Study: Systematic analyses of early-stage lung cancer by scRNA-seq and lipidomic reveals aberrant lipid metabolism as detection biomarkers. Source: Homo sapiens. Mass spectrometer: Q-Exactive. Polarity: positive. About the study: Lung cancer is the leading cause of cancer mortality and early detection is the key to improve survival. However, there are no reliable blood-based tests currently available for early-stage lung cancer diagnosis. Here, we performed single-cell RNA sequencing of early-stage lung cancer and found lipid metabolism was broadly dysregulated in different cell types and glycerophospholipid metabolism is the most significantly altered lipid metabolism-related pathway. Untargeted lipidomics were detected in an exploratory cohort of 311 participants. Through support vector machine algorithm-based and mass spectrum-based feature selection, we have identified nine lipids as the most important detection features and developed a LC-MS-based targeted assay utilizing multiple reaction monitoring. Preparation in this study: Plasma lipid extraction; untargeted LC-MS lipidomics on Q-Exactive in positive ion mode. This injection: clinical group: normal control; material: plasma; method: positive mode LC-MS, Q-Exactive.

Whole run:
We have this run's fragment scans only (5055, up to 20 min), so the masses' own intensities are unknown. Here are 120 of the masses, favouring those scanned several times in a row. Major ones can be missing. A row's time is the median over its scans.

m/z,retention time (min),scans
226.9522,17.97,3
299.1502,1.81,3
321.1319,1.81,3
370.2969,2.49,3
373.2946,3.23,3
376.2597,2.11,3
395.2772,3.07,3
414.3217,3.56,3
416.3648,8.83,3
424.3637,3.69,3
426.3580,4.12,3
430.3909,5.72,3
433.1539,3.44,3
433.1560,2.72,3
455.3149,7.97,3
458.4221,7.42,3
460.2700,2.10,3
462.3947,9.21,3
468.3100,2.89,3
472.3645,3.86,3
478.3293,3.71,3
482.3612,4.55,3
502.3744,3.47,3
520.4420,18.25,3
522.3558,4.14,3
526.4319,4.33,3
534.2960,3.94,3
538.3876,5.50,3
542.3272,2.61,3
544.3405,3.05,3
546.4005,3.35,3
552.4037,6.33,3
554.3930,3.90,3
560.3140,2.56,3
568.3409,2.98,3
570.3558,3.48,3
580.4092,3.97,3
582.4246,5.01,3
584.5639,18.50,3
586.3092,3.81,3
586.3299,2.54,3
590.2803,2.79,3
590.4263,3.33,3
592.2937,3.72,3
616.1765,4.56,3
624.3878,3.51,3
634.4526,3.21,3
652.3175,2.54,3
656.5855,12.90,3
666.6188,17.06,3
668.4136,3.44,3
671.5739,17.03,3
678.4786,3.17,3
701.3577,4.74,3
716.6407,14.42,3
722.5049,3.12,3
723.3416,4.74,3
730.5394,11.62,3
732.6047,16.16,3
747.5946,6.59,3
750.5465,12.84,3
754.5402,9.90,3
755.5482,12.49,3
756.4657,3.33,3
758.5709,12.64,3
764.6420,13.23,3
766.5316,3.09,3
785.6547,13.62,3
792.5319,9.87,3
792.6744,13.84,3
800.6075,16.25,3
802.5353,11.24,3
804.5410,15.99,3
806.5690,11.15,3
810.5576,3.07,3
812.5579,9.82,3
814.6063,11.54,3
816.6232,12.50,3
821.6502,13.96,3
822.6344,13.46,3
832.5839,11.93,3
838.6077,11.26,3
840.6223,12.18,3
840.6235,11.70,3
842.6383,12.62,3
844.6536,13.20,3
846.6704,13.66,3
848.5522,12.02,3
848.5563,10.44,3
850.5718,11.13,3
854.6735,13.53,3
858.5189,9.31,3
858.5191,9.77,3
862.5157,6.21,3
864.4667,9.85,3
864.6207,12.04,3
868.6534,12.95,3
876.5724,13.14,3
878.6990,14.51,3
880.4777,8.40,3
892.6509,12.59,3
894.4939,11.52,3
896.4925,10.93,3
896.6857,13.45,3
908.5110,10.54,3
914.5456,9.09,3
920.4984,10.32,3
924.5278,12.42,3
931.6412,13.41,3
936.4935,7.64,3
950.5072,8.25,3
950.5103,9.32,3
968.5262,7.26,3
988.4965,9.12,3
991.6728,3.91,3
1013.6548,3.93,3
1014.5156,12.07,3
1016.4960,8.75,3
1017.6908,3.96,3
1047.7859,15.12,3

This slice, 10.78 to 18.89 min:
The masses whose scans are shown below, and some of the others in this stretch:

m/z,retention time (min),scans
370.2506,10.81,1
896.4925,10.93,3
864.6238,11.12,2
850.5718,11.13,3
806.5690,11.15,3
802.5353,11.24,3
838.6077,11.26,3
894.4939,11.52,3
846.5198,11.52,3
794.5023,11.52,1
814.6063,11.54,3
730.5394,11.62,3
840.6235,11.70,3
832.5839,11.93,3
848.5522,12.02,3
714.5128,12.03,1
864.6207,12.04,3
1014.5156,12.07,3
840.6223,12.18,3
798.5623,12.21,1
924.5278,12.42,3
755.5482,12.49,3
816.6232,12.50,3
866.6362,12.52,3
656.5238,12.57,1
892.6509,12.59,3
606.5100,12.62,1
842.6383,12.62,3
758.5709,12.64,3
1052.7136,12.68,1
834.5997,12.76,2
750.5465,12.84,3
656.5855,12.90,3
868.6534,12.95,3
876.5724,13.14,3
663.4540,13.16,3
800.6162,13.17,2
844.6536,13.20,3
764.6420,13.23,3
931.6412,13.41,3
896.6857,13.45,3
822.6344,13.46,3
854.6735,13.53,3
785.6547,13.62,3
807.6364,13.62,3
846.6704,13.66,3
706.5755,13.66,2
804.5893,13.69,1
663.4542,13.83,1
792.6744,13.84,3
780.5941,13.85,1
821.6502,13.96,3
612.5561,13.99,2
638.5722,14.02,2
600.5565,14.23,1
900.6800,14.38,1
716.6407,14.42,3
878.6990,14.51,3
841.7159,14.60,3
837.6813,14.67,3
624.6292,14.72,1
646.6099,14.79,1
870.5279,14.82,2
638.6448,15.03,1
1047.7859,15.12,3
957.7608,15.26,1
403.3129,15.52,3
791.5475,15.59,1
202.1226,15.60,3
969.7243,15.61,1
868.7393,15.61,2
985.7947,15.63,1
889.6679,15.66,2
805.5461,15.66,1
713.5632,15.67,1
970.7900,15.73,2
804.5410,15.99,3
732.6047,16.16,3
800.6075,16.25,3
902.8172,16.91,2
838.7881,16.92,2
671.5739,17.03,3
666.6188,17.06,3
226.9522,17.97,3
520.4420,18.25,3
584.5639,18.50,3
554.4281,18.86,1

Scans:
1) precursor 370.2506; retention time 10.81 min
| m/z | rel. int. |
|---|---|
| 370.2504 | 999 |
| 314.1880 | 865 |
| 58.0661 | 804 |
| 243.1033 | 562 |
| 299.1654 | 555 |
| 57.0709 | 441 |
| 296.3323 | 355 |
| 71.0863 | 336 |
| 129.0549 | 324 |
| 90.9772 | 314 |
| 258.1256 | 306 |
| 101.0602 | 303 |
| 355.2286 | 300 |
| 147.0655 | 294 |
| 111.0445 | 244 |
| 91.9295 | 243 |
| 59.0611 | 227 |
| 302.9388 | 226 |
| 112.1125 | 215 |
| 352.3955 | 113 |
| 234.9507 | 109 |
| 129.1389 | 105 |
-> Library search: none. Formula candidates: C22H32N3O2+ 0.11. Precursor loses C4H8 to 314.1880. By mass alone: 112.1125 C7H14N+, 71.0863 C5H11+, 59.0611 C2H7N2+, 58.0661 C3H8N+, 57.0709 C4H9+.

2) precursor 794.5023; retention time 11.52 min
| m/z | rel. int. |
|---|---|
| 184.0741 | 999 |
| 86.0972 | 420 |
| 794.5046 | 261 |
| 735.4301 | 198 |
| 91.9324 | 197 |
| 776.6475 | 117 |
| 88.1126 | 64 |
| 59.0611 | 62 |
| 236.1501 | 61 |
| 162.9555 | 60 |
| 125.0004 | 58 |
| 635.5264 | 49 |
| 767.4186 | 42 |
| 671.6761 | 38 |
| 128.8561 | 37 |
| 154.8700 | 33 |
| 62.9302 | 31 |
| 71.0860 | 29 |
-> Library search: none. No confident formula. Precursor loses C3H9N to 735.4301. By mass alone: 88.1126 C5H14N+, 86.0972 C5H12N+, 59.0611 C2H7N2+.

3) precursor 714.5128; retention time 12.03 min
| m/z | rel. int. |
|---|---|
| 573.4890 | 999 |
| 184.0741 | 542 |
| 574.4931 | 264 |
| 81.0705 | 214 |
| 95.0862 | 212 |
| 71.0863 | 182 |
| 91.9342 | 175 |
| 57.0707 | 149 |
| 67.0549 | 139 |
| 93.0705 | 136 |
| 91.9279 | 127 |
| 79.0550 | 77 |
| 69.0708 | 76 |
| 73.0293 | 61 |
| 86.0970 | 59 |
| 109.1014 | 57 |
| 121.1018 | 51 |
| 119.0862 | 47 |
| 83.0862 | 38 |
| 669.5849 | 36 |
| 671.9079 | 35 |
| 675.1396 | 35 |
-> The ion is C39H73NO8P+. Confidence 0.99. Class: Glycerophospholipids.

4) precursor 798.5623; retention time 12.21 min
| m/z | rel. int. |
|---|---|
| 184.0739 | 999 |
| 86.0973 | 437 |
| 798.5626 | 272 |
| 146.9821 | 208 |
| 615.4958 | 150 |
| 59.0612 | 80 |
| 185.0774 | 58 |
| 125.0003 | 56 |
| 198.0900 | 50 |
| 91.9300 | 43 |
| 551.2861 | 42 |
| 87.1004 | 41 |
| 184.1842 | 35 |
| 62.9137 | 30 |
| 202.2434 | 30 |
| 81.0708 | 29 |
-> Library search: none. No confident formula. By mass alone: 86.0973 C5H12N+, 59.0612 C2H7N2+.

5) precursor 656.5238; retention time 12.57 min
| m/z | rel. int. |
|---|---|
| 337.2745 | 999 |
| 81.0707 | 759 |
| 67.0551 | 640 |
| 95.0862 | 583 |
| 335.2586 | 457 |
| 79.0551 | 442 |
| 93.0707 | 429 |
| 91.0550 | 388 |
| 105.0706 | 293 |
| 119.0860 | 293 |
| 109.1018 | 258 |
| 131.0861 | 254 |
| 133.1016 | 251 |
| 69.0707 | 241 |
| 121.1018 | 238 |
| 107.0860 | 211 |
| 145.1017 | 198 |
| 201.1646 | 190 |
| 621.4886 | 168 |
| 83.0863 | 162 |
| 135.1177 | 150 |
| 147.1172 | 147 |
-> Assigned ions: 337.2745 C21H37O3+, 81.0707 C6H9+. Level 3: DG 38:7 | C41H66O5 | [M+NH4]+. Sum composition; the individual chains are not resolved.

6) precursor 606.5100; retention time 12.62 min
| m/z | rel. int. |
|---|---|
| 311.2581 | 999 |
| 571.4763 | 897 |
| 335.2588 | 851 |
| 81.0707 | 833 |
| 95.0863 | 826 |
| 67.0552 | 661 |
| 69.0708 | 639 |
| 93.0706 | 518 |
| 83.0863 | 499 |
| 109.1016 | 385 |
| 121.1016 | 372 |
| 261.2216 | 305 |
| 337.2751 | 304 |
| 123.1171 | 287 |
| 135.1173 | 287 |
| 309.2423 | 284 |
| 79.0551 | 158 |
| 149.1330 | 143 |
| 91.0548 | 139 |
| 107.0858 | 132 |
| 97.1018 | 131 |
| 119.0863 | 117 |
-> Assigned ions: 571.4763 C37H63O4+, 311.2581 C19H35O3+. Lipid: DG 16:1_18:3 (C37H64O5, [M+NH4]+). Chain lengths come from the fragments; sn-positions and double-bond positions are open.

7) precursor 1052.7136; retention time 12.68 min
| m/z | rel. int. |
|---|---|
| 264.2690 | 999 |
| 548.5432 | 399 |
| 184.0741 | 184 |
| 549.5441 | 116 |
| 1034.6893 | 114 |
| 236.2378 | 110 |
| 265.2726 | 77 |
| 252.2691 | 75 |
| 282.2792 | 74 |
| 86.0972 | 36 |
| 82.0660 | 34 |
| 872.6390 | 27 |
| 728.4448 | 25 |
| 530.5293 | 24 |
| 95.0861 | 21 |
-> Ion C54H102NO18+, likely [M+H]+ of C54H101NO18; structure open. Confidence 0.97. Class: Sphingolipids.
Ranked candidates for C54H101NO18 [M+H]+: CCCCCCCCCCCCCC=CC(O)C(COC1OC(CO)C(OC2OC(CO)C(OC3OC(CO)C(O)C(O)C3O)C(O)C2O)C(O)C1O)NC(=O)CCCCCCCCCCCCCCCCC 0.27; iGb3Cer d18:1/18:0, CCCCCCCCCCCCCC=CC(O)C(COC1OC(CO)C(OC2OC(CO)C(O)C(OC3OC(CO)C(O)C(O)C3O)C2O)C(O)C1O)NC(=O)CCCCCCCCCCCCCCCCC 0.10; none of these 0.63

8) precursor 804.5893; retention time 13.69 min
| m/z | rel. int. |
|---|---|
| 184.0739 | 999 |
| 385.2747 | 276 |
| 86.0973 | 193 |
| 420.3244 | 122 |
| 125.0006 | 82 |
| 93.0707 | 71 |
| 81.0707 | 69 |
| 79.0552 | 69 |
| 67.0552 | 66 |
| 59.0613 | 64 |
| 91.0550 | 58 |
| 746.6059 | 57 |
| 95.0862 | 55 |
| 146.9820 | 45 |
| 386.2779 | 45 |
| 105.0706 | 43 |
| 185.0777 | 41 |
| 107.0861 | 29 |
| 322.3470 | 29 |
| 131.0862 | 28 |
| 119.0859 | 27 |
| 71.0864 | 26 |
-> The ion is C47H83NO7P+. Confidence 0.99. Class: Glycerophospholipids.

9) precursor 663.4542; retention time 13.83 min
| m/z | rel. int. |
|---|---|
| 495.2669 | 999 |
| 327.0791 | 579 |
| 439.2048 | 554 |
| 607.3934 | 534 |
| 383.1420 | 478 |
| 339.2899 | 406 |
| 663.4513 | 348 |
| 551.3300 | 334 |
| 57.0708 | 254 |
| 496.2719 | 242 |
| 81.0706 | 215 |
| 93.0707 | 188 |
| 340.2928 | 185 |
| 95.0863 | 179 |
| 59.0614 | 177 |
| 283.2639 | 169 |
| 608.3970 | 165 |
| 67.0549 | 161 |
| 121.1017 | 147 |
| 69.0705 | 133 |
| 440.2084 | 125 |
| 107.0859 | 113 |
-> Ion C42H64O4P+, likely [M+H]+ of C42H63O4P; structure open. Confidence 0.92.

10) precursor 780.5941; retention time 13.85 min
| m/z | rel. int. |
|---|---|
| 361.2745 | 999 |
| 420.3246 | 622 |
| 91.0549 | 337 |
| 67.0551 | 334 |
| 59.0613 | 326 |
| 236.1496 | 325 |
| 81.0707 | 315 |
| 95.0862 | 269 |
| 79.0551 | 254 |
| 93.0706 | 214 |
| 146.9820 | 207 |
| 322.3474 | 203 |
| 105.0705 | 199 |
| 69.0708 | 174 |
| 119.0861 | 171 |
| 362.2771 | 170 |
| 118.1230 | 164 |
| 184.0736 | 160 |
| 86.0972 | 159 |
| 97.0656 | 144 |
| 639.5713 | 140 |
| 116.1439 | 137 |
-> The ion is C45H83NO7P+. Confidence 1.00. Class: Glycerophospholipids.

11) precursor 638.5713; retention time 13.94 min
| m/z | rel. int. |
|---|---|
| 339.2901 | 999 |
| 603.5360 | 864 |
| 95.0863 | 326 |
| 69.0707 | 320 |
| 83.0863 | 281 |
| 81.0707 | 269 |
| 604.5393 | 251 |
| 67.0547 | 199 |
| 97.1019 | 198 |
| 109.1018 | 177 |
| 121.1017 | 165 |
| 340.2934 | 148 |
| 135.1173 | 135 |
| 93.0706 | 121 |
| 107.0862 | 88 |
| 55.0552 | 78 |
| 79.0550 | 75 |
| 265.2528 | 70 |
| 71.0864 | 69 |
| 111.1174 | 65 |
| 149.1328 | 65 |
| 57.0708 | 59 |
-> The ion is C39H76NO5+. Confidence 1.00. Class: Glycerolipids.

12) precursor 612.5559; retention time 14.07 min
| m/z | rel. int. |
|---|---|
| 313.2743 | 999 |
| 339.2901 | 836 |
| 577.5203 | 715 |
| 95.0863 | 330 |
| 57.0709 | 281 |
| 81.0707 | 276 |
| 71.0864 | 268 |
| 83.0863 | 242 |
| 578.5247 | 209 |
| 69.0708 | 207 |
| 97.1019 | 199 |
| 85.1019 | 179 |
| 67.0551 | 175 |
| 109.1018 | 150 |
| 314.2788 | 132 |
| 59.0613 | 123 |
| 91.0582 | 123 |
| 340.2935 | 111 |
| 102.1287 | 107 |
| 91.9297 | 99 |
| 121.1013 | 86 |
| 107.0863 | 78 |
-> The ion is C37H74NO5+. Confidence 1.00. Class: Glycerolipids.

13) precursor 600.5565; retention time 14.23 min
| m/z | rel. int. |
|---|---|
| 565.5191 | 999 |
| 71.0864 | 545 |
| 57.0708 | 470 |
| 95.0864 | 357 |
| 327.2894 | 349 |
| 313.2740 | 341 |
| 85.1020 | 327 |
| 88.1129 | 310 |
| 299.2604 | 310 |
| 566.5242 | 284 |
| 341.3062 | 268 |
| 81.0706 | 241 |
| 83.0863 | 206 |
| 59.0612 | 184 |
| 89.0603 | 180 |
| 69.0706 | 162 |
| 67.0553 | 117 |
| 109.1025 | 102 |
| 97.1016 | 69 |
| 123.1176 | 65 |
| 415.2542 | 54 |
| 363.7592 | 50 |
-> Assigned ions: 565.5191 C36H69O4+, 95.0864 C7H11+, 71.0864 C5H11+, 57.0708 C4H9+. The ion is C36H74NO5+. Confidence 1.00.

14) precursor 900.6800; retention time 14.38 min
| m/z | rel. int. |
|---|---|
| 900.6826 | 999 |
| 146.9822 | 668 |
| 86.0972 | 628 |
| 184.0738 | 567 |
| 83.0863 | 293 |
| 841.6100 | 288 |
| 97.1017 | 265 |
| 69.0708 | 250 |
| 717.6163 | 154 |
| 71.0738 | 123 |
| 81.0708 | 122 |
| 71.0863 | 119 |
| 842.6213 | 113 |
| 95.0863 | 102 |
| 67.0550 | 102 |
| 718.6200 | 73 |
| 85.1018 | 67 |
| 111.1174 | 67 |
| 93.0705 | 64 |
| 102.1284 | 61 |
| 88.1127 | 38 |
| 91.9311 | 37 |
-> Lipid PC O-44:5 (C52H96NO7P, [M+Na]+); chains and positions are not fixed. Another ion of the same compound would help confirm this. Confidence 0.91.

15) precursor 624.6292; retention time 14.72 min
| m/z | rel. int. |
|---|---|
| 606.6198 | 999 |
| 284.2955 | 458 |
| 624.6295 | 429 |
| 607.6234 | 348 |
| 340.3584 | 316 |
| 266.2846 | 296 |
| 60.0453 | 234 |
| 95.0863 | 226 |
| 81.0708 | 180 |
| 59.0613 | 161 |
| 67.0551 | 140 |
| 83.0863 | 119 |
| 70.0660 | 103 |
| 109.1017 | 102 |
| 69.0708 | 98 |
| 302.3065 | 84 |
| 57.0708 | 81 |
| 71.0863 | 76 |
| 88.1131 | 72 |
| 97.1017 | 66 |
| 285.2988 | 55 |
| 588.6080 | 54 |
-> Peaks explained: 606.6198 C40H80NO2+, 340.3584 C22H46NO+, 284.2955 C18H38NO+. Lipid Cer 40:0;O2 (C40H81NO3, [M+H]+); chains and positions are not fixed. Confidence 0.95.

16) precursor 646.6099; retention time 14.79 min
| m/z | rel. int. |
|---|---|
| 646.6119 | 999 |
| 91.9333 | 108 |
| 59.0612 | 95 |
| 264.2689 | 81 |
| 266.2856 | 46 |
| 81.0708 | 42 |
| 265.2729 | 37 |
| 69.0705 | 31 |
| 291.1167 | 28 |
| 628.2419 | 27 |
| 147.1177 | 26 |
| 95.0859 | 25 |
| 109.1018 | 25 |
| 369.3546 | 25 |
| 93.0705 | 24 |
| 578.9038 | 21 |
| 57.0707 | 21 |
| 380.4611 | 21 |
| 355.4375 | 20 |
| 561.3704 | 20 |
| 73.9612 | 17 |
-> Elutes with scan 15, and the two masses fit one molecule, C40H81NO3, as [M+H]+ there and [M+Na]+ here. That would make the ion C40H81NNaO3+.

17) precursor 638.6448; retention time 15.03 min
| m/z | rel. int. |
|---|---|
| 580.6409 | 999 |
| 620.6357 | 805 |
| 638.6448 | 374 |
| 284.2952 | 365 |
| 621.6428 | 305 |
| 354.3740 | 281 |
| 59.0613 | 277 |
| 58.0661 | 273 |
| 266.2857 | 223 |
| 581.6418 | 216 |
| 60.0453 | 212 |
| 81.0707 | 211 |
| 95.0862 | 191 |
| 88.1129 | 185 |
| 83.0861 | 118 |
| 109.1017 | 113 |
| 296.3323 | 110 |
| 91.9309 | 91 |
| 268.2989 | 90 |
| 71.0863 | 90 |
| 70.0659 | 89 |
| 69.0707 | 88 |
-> Peaks explained: 620.6357 C41H82NO2+, 580.6409 C39H82NO+. Ion C41H84NO3+, likely [M+H]+ of C41H83NO3; structure open. Confidence 0.99. Class: Sphingolipids.

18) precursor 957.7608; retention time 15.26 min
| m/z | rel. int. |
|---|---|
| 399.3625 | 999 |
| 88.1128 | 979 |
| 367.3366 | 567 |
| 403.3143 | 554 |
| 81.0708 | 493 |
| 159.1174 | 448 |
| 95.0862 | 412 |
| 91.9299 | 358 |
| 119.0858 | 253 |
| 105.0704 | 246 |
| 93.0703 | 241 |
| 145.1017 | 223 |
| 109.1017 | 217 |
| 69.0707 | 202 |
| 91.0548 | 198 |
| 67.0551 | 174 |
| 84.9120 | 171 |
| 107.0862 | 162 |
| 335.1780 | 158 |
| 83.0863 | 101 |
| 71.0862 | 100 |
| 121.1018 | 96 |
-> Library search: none. No confident formula. By mass alone: 105.0704 C8H9+, 95.0862 C7H11+, 93.0703 C7H9+, 88.1128 C5H14N+, 81.0708 C6H9+.

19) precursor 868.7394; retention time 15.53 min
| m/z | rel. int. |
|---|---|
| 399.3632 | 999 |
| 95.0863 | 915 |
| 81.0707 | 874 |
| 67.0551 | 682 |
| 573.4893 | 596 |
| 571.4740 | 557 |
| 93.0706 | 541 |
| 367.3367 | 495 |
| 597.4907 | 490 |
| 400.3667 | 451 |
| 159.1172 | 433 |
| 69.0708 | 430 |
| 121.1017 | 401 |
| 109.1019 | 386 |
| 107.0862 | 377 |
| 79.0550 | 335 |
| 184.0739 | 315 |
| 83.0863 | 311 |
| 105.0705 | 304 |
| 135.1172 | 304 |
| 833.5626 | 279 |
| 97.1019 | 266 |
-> [M+NH4]+ of TG 52:6, C55H94O6 (rule-based lipid annotation).

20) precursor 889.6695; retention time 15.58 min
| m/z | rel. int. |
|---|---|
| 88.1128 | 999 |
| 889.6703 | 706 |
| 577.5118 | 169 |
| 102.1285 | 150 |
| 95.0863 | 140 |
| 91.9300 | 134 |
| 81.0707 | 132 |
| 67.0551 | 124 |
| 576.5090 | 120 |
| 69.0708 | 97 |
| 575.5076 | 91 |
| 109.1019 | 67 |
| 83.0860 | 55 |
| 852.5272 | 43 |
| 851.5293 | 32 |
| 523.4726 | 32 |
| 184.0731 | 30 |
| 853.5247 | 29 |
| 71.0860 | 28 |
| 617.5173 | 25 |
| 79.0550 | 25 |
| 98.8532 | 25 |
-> Comes out with scan 19, and the two masses fit one molecule, C55H94O6, as [M+NH4]+ there and [M+K]+ here. So this ion is probably C55H94KO6+.

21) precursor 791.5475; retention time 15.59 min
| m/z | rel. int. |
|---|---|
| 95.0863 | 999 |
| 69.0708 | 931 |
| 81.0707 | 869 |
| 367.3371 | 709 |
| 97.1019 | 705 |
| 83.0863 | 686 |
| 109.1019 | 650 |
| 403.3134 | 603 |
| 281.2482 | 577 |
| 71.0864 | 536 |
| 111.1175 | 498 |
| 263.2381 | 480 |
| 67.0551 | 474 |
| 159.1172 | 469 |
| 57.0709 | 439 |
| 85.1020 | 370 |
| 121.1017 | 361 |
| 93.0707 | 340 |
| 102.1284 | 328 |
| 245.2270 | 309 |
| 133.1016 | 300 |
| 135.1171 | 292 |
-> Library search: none. No confident formula. By mass alone: 97.1019 C7H13+, 95.0863 C7H11+, 83.0863 C6H11+, 81.0707 C6H9+, 69.0708 C5H9+.

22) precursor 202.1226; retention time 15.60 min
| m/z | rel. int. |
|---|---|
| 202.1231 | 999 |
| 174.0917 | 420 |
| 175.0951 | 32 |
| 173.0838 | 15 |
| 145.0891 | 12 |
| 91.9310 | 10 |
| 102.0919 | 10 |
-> [M+H]+ of C13H15NO; best candidate, uncertain: 6-ethoxy-2,4-dimethylquinoline, CCOc1ccc2nc(C)cc(C)c2c1. Confidence 0.66.
Ranked candidates for C13H15NO [M+H]+: 6-ethoxy-2,4-dimethylquinoline, CCOc1ccc2nc(C)cc(C)c2c1 0.66; none of these 0.34

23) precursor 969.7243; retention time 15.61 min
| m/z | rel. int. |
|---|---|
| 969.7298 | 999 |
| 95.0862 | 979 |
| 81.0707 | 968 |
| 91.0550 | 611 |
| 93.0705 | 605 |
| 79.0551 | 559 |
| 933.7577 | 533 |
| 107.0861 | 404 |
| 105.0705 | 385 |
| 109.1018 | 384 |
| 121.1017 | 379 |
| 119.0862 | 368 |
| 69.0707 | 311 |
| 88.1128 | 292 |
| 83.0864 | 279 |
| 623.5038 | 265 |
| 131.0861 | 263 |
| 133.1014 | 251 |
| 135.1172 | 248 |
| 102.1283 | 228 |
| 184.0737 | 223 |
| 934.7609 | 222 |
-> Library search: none. No confident formula. Precursor loses HCl to 933.7577. By mass alone: 95.0862 C7H11+, 93.0705 C7H9+, 91.0550 C7H7+, 81.0707 C6H9+, 79.0551 C6H7+. Commonly read as 91.0550 (benzyl or tropylium), though other structures fit.

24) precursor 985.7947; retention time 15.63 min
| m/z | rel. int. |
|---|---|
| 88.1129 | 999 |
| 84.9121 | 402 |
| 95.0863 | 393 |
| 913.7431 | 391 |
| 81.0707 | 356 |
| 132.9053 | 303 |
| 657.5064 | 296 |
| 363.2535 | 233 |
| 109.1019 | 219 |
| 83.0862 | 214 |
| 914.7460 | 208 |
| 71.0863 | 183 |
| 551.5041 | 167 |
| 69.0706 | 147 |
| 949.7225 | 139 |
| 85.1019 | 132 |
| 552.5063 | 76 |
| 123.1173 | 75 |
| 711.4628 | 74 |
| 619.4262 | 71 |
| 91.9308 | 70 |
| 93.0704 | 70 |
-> Ion formula probably C63H105N2O6+. Another ion of the same compound would help confirm this. Confidence 0.81.

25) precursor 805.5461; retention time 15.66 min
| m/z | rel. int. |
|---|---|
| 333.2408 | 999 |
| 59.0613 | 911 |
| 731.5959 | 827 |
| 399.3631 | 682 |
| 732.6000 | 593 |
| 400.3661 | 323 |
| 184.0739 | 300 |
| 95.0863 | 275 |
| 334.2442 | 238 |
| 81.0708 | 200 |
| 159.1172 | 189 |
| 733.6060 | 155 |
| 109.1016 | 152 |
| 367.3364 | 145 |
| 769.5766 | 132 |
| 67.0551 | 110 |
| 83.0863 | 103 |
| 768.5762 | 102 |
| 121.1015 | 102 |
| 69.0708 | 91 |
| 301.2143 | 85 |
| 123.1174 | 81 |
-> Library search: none. No confident formula. Precursor loses HCl to 769.5766. By mass alone: 95.0863 C7H11+, 83.0863 C6H11+, 81.0708 C6H9+, 67.0551 C5H7+, 59.0613 C2H7N2+.

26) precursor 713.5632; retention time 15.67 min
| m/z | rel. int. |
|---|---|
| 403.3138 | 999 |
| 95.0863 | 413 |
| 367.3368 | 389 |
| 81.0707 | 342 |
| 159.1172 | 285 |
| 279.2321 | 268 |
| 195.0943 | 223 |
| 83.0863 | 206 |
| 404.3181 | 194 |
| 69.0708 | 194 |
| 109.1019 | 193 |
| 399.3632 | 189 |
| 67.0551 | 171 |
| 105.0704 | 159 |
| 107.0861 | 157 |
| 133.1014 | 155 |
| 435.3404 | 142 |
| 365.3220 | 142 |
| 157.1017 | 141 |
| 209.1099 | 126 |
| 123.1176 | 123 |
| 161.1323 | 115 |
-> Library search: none. No confident formula. By mass alone: 109.1019 C8H13+, 95.0863 C7H11+, 83.0863 C6H11+, 81.0707 C6H9+, 69.0708 C5H9+.

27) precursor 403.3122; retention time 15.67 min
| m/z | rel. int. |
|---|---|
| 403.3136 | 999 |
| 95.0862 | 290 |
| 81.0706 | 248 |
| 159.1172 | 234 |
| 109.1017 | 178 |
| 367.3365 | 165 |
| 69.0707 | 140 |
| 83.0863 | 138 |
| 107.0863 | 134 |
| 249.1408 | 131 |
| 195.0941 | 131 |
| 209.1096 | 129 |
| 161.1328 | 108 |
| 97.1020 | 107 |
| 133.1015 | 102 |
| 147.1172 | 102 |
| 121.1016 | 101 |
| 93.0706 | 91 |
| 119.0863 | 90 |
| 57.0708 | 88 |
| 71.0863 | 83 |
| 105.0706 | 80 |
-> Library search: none. Formula candidates: C28H39N2+ 0.37. Precursor loses HCl to 367.3365. By mass alone: 107.0863 C8H11+, 95.0862 C7H11+, 83.0863 C6H11+, 81.0706 C6H9+, 69.0707 C5H9+.

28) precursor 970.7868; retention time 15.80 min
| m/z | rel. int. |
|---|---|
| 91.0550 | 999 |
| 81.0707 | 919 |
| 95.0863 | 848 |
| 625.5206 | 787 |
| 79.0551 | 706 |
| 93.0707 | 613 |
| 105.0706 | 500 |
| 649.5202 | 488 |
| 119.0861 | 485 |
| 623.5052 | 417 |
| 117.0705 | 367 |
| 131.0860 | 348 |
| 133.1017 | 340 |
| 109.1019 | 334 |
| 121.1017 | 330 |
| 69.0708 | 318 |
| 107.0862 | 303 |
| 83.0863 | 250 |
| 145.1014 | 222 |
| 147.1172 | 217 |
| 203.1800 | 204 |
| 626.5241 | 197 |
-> Peaks explained: 625.5206 C41H69O4+, 95.0863 C7H11+, 93.0707 C7H9+, 91.0550 C7H7+, 81.0707 C6H9+, 79.0551 C6H7+. Ion C63H104NO6+, likely [M+NH4]+ of C63H100O6; structure open. Confidence 0.99. Class: Glycerolipids.

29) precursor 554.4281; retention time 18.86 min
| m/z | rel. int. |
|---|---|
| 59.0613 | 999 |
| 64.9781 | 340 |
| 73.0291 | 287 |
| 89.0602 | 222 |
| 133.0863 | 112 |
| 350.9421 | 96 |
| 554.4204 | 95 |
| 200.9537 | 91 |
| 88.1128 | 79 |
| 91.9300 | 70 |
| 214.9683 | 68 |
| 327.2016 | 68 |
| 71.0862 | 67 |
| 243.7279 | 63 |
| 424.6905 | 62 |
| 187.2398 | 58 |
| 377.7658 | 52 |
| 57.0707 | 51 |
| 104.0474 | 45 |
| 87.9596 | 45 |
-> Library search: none. No confident formula. By mass alone: 89.0602 C4H9O2+, 88.1128 C5H14N+, 73.0291 C3H5O2+, 71.0862 C5H11+, 59.0613 C2H7N2+. Commonly read as 89.0602 (polyethylene glycol unit), though other structures fit.

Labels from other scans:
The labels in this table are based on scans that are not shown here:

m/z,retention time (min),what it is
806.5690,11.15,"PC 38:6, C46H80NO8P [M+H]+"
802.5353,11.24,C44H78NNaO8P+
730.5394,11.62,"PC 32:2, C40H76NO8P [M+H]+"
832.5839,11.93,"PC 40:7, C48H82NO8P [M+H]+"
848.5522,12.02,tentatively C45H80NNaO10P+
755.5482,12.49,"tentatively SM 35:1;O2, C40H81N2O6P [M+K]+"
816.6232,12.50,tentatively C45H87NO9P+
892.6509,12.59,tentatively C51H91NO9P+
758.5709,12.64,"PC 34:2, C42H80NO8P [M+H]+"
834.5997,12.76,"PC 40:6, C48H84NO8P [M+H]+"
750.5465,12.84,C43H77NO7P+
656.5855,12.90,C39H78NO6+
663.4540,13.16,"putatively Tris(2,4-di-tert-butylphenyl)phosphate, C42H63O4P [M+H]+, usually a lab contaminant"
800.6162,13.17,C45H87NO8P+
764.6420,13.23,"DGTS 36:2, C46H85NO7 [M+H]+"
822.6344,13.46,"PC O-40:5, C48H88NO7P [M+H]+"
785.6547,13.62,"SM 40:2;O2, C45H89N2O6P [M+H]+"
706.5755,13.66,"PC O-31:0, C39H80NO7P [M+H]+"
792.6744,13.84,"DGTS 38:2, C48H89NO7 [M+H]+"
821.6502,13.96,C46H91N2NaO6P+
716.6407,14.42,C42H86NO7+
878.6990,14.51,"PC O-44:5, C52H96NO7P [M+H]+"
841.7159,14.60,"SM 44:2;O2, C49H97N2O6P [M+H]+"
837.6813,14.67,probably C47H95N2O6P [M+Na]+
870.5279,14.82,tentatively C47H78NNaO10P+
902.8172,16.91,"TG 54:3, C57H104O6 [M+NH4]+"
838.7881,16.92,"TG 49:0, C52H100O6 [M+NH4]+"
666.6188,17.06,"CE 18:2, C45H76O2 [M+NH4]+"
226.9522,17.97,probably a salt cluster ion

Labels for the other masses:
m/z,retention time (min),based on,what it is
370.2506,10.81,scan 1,unlabelled
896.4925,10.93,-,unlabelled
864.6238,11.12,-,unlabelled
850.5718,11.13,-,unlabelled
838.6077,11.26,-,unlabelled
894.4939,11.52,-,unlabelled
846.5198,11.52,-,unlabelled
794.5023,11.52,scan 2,unlabelled
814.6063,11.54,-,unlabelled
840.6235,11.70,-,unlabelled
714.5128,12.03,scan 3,C39H73NO8P+
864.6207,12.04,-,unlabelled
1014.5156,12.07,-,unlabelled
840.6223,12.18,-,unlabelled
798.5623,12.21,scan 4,unlabelled
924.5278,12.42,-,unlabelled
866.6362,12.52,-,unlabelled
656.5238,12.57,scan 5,"DG 38:7, C41H66O5 [M+NH4]+"
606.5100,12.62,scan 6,"DG 16:1_18:3, C37H64O5 [M+NH4]+"
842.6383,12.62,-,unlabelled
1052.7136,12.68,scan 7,probably C54H101NO18 [M+H]+
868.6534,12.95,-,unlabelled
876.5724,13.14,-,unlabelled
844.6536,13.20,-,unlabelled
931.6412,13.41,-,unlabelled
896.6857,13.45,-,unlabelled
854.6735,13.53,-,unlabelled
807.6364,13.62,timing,probably [M+Na]+ of the molecule that gives 785.6547 (SM 40:2;O2)
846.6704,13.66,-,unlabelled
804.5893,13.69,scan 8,C47H83NO7P+
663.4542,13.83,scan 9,probably C42H63O4P [M+H]+
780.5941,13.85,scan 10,C45H83NO7P+
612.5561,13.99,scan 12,C37H74NO5+
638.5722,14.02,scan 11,C39H76NO5+
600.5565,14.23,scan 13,C36H74NO5+
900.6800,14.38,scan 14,"likely PC O-44:5, C52H96NO7P [M+Na]+"
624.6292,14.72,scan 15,"Cer 40:0;O2, C40H81NO3 [M+H]+"
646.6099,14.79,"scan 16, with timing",probably [M+Na]+ of the molecule that gives 624.6292 (Cer 40:0;O2)
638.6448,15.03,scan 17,probably C41H83NO3 [M+H]+
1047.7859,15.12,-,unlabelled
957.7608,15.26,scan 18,unlabelled
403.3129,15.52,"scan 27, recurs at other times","unlabelled (perhaps background, or a peak's tail)"
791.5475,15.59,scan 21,unlabelled
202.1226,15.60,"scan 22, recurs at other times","tentatively 6-ethoxy-2,4-dimethylquinoline, C13H15NO [M+H]+ (perhaps background, or a peak's tail)"
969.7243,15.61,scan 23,unlabelled
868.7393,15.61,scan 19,"TG 52:6, C55H94O6 [M+NH4]+"
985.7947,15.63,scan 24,tentatively C63H105N2O6+
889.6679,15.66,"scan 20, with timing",probably [M+K]+ of the molecule that gives 868.7393 (TG 52:6)
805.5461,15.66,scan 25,unlabelled
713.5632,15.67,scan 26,unlabelled
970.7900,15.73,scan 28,probably C63H100O6 [M+NH4]+
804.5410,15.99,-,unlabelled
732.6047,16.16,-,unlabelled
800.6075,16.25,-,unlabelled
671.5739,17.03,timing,probably [M+Na]+ of the molecule that gives 666.6188 (CE 18:2)
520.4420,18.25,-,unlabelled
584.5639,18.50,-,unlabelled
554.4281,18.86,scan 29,unlabelled

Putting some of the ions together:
- At 13.62 min, 2 masses probably come from one molecule, SM 40:2;O2 (C45H89N2O6P): 785.6547 [M+H]+ and 807.6364 [M+Na]+.
- At 14.72 min, 2 masses probably come from one molecule, Cer 40:0;O2 (C40H81NO3): 624.6292 [M+H]+ and 646.6099 [M+Na]+.
- At 15.61 min, 2 masses probably come from one molecule, TG 52:6 (C55H94O6): 868.7393 [M+NH4]+ and 889.6679 [M+K]+.
- At 17.06 min, 2 masses probably come from one molecule, CE 18:2 (C45H76O2): 666.6188 [M+NH4]+ and 671.5739 [M+Na]+.